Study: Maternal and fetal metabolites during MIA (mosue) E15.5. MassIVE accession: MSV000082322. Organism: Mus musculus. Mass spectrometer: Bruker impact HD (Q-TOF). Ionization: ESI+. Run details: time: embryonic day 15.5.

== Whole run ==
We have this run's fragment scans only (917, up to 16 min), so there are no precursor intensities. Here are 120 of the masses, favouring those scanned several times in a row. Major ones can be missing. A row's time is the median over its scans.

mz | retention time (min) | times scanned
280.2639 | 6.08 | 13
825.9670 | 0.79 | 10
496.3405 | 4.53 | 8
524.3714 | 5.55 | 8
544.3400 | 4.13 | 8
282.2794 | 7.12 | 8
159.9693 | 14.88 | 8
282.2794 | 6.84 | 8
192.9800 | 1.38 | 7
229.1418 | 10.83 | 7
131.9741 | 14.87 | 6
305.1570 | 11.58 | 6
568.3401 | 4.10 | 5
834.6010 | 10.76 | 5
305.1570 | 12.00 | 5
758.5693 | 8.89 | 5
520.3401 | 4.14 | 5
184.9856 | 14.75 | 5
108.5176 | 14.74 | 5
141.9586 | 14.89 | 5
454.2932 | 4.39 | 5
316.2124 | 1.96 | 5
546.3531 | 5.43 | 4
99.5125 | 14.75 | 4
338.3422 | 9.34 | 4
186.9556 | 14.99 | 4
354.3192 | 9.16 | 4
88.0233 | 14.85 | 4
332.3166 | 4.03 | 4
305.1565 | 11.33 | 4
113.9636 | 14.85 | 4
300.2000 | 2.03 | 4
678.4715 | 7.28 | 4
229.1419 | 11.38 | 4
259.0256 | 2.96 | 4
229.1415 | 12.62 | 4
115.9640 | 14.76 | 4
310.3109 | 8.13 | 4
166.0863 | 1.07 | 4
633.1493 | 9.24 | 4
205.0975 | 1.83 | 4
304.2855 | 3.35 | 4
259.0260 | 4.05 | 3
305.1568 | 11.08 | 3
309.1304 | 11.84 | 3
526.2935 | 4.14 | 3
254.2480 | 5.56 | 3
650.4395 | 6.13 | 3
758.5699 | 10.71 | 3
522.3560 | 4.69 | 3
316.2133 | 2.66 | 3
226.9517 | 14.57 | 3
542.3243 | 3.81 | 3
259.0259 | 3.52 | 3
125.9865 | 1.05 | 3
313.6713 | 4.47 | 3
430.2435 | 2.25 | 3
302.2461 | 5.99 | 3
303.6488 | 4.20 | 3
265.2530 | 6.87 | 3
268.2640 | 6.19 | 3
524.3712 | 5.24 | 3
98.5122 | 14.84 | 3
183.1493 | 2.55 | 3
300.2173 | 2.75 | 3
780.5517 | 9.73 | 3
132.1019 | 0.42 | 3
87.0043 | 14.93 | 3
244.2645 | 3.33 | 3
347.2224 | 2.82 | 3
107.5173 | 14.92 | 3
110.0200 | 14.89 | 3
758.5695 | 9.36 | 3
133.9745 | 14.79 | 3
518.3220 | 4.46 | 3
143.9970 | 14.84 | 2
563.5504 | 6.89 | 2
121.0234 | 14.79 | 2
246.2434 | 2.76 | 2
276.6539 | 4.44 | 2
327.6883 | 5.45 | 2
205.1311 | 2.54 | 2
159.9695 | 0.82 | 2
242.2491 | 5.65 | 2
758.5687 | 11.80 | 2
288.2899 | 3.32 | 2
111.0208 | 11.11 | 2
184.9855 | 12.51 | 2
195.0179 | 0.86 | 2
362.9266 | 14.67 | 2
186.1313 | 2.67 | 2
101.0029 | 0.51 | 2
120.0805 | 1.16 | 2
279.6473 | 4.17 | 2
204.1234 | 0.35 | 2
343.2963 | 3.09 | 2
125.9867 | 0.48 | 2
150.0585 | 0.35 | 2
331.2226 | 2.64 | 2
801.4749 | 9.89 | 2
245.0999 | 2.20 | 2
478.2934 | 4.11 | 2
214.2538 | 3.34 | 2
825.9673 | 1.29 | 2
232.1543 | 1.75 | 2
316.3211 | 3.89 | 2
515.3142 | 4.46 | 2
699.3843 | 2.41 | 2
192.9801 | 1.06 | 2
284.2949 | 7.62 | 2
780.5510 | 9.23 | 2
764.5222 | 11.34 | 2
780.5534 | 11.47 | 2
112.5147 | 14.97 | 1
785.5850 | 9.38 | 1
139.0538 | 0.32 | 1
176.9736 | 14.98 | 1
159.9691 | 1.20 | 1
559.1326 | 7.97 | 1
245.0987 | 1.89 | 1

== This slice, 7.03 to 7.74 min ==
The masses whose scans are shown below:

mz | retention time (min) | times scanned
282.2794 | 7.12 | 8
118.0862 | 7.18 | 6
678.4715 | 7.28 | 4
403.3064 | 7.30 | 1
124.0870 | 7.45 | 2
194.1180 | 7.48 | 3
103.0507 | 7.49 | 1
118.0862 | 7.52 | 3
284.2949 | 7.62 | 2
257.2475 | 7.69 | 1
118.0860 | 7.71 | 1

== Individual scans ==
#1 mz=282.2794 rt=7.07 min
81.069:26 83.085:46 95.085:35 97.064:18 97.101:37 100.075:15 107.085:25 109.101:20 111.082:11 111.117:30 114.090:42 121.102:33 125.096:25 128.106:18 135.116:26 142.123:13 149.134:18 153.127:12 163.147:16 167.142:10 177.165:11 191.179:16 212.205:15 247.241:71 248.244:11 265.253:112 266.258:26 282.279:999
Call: A weak lead: FA 18:1 amide, C18H35NO, [M+H]+.
Annotated peaks:
  81.069 C6H9+
  83.085 C6H11+
  95.085 C7H11+
  97.064 C6H9O+
  97.101 C7H13+
  100.075 C5H10NO+
  107.085 C8H11+
  109.101 C8H13+
  111.117 C8H15+
  114.090 C6H12NO+
  125.096 C8H13O+
  128.106 C7H14NO+
  135.116 C10H15+
  153.127 C10H17O+
  167.142 C11H19O+
  247.241 C18H31+ (H2O + NH3 lost)
  265.253 C18H33O+ (NH3 lost)
  282.279 C18H36NO+ (precursor)

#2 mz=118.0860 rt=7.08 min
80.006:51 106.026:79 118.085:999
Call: Best ion formula, uncertain: C5H12NO2+. This scan alone may not settle the call.

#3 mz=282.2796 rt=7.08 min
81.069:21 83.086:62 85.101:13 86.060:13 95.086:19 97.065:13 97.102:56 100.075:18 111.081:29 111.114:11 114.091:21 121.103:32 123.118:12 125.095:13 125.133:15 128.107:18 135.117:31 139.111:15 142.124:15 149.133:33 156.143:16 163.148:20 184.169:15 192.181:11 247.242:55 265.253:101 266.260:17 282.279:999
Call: A weak lead: FA 18:1 amide, C18H35NO, [M+H]+.
Annotated peaks:
  81.069 C6H9+
  83.086 C6H11+
  85.101 C6H13+
  86.060 C4H8NO+
  95.086 C7H11+
  97.065 C6H9O+
  97.102 C7H13+
  100.075 C5H10NO+
  114.091 C6H12NO+
  125.095 C8H13O+
  125.133 C9H17+
  128.107 C7H14NO+
  135.117 C10H15+
  139.111 C9H15O+
  149.133 C11H17+
  184.169 C11H22NO+ (C7H14 lost)
  247.242 C18H31+ (H2O + NH3 lost)
  265.253 C18H33O+ (NH3 lost)
  282.279 C18H36NO+ (precursor)

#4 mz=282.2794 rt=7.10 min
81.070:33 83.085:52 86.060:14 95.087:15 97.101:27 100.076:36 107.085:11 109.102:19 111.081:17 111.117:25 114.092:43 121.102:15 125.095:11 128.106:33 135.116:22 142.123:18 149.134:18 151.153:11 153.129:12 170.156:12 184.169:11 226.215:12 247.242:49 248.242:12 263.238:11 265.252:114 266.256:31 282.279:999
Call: A weak lead: FA 18:1 amide, C18H35NO, [M+H]+.
Annotated peaks:
  81.070 C6H9+
  83.085 C6H11+
  86.060 C4H8NO+
  97.101 C7H13+
  100.076 C5H10NO+
  107.085 C8H11+
  109.102 C8H13+
  111.081 C7H11O+
  111.117 C8H15+
  114.092 C6H12NO+
  125.095 C8H13O+
  128.106 C7H14NO+
  135.116 C10H15+
  142.123 C8H16NO+
  184.169 C11H22NO+ (C7H14 lost)
  226.215 C14H28NO+ (C4H8 lost)
  247.242 C18H31+ (H2O + NH3 lost)
  265.252 C18H33O+ (NH3 lost)
  282.279 C18H36NO+ (precursor)

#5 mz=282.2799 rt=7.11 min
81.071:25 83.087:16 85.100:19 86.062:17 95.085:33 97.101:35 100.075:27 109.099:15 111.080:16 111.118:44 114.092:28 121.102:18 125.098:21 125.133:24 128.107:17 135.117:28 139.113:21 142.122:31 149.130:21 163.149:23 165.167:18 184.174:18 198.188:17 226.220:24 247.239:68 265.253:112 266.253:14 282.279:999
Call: Composition C18H36NO+; not identified further. This scan alone may not settle the call.

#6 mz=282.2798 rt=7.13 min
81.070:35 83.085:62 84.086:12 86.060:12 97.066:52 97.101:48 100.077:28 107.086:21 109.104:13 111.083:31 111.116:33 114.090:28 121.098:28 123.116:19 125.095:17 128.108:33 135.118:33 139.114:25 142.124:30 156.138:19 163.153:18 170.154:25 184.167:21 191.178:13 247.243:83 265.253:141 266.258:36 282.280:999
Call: A weak lead: FA 18:1 amide, C18H35NO, [M+H]+.
Annotated peaks:
  81.070 C6H9+
  83.085 C6H11+
  86.060 C4H8NO+
  97.101 C7H13+
  107.086 C8H11+
  111.116 C8H15+
  114.090 C6H12NO+
  123.116 C9H15+
  125.095 C8H13O+
  156.138 C9H18NO+
  170.154 C10H20NO+
  265.253 C18H33O+ (NH3 lost)
  282.280 C18H36NO+ (precursor)

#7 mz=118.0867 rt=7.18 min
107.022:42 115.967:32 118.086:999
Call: Best ion formula, uncertain: C5H12NO2+. This scan alone may not settle the call.

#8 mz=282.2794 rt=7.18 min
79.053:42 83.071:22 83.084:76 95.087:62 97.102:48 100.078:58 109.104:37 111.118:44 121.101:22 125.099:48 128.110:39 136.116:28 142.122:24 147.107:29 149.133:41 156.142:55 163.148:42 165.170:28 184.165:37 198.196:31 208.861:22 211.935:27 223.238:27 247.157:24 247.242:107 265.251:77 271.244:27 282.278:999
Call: A weak lead: FA 18:1 amide, C18H35NO, [M+H]+.

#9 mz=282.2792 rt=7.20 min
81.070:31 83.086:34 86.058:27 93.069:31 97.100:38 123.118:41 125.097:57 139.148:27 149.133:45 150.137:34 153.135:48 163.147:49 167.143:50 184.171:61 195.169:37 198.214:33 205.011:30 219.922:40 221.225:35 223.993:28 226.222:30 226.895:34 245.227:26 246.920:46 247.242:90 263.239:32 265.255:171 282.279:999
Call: Best ion formula, uncertain: C18H36NO+.

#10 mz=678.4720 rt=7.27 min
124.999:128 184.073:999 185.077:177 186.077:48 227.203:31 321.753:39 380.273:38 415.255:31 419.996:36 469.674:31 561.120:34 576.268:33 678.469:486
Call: C35H69NO9P+; most likely C35H68NO9P as [M+H]+. No structure assigned. Likely class: Glycerophospholipids. This scan alone may not settle the call.
Annotated peaks:
  124.999 C2H6O4P+
  184.073 C5H15NO4P+
  678.469 C35H69NO9P+ (precursor)

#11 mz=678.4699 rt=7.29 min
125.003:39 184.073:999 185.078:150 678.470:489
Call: Composition C35H69NO9P+; not identified further. Likely class: Glycerophospholipids. This scan alone may not settle the call.
Annotated peaks:
  184.073 C5H15NO4P+
  678.470 C35H69NO9P+ (precursor)

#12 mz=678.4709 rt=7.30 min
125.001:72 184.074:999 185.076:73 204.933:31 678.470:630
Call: Composition C35H69NO9P+; not identified further. Likely class: Glycerophospholipids. This scan alone may not settle the call.

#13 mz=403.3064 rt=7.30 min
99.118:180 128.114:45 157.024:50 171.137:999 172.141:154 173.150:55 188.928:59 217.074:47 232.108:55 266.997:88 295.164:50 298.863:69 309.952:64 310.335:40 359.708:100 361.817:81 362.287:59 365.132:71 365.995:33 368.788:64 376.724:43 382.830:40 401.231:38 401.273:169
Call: Best ion formula, uncertain: C22H43O6+. This scan alone may not settle the call.
Annotated peaks:
  171.137 C10H19O2+

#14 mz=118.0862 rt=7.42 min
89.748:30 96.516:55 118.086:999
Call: Best ion formula, uncertain: C5H12NO2+. This scan alone may not settle the call.

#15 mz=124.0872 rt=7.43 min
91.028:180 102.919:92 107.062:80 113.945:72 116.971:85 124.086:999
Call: Best ion formula, uncertain: C6H10N3+.

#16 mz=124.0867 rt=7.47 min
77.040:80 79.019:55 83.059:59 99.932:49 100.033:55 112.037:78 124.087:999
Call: Best ion formula, uncertain: C6H10N3+. This scan alone may not settle the call.

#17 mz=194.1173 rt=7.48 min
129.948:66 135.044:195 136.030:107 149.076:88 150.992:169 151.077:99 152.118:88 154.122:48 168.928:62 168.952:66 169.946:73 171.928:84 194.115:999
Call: C11H16NO2+; most likely C11H15NO2 as [M+H]+. No structure assigned.

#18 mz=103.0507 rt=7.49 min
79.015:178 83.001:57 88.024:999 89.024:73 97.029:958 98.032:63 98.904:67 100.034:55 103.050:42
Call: Best ion formula, uncertain: C3H7N2O2+. Much of the strong signal is not assigned to this ion.

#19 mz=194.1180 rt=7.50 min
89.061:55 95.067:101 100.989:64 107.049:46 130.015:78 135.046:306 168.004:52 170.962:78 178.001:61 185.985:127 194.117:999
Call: Best ion formula, uncertain: C11H16NO2+. This scan alone may not settle the call.

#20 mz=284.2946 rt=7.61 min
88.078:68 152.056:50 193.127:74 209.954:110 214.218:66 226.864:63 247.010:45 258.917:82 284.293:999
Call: Composition C18H38NO+; not identified further.

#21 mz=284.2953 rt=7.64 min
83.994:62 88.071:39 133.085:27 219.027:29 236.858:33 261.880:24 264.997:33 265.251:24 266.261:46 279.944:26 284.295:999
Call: Best ion formula, uncertain: C18H38NO+.

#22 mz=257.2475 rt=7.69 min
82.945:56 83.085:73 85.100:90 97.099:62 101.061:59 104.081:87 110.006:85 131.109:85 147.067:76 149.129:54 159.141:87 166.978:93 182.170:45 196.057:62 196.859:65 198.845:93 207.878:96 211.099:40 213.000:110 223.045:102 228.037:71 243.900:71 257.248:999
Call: Composition C16H33O2+; not identified further. This scan alone may not settle the call.

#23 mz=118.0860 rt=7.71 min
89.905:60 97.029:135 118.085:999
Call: Best ion formula, uncertain: C5H12NO2+. This scan alone may not settle the call.

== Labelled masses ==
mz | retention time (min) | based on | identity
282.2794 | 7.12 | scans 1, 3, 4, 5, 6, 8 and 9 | tentatively FA 18:1 amide, C18H35NO [M+H]+, usually a lab contaminant
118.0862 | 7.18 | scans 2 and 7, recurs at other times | tentatively C5H12NO2+ (perhaps background, or a peak's tail)
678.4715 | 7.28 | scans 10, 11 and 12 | probably C35H68NO9P [M+H]+
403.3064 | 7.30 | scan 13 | tentatively C22H43O6+
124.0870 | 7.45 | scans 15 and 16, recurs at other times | tentatively C6H10N3+ (perhaps background, or a peak's tail)
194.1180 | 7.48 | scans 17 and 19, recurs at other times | probably C11H15NO2 [M+H]+ (perhaps background, or a peak's tail)
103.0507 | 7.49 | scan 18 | tentatively C3H7N2O2+ (the spectrum may be mixed)
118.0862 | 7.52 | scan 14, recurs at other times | tentatively C5H12NO2+ (perhaps background, or a peak's tail)
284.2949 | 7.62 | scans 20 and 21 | probably C18H38NO+
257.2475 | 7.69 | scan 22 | probably C16H33O2+
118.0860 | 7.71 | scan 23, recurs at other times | tentatively C5H12NO2+ (perhaps background, or a peak's tail)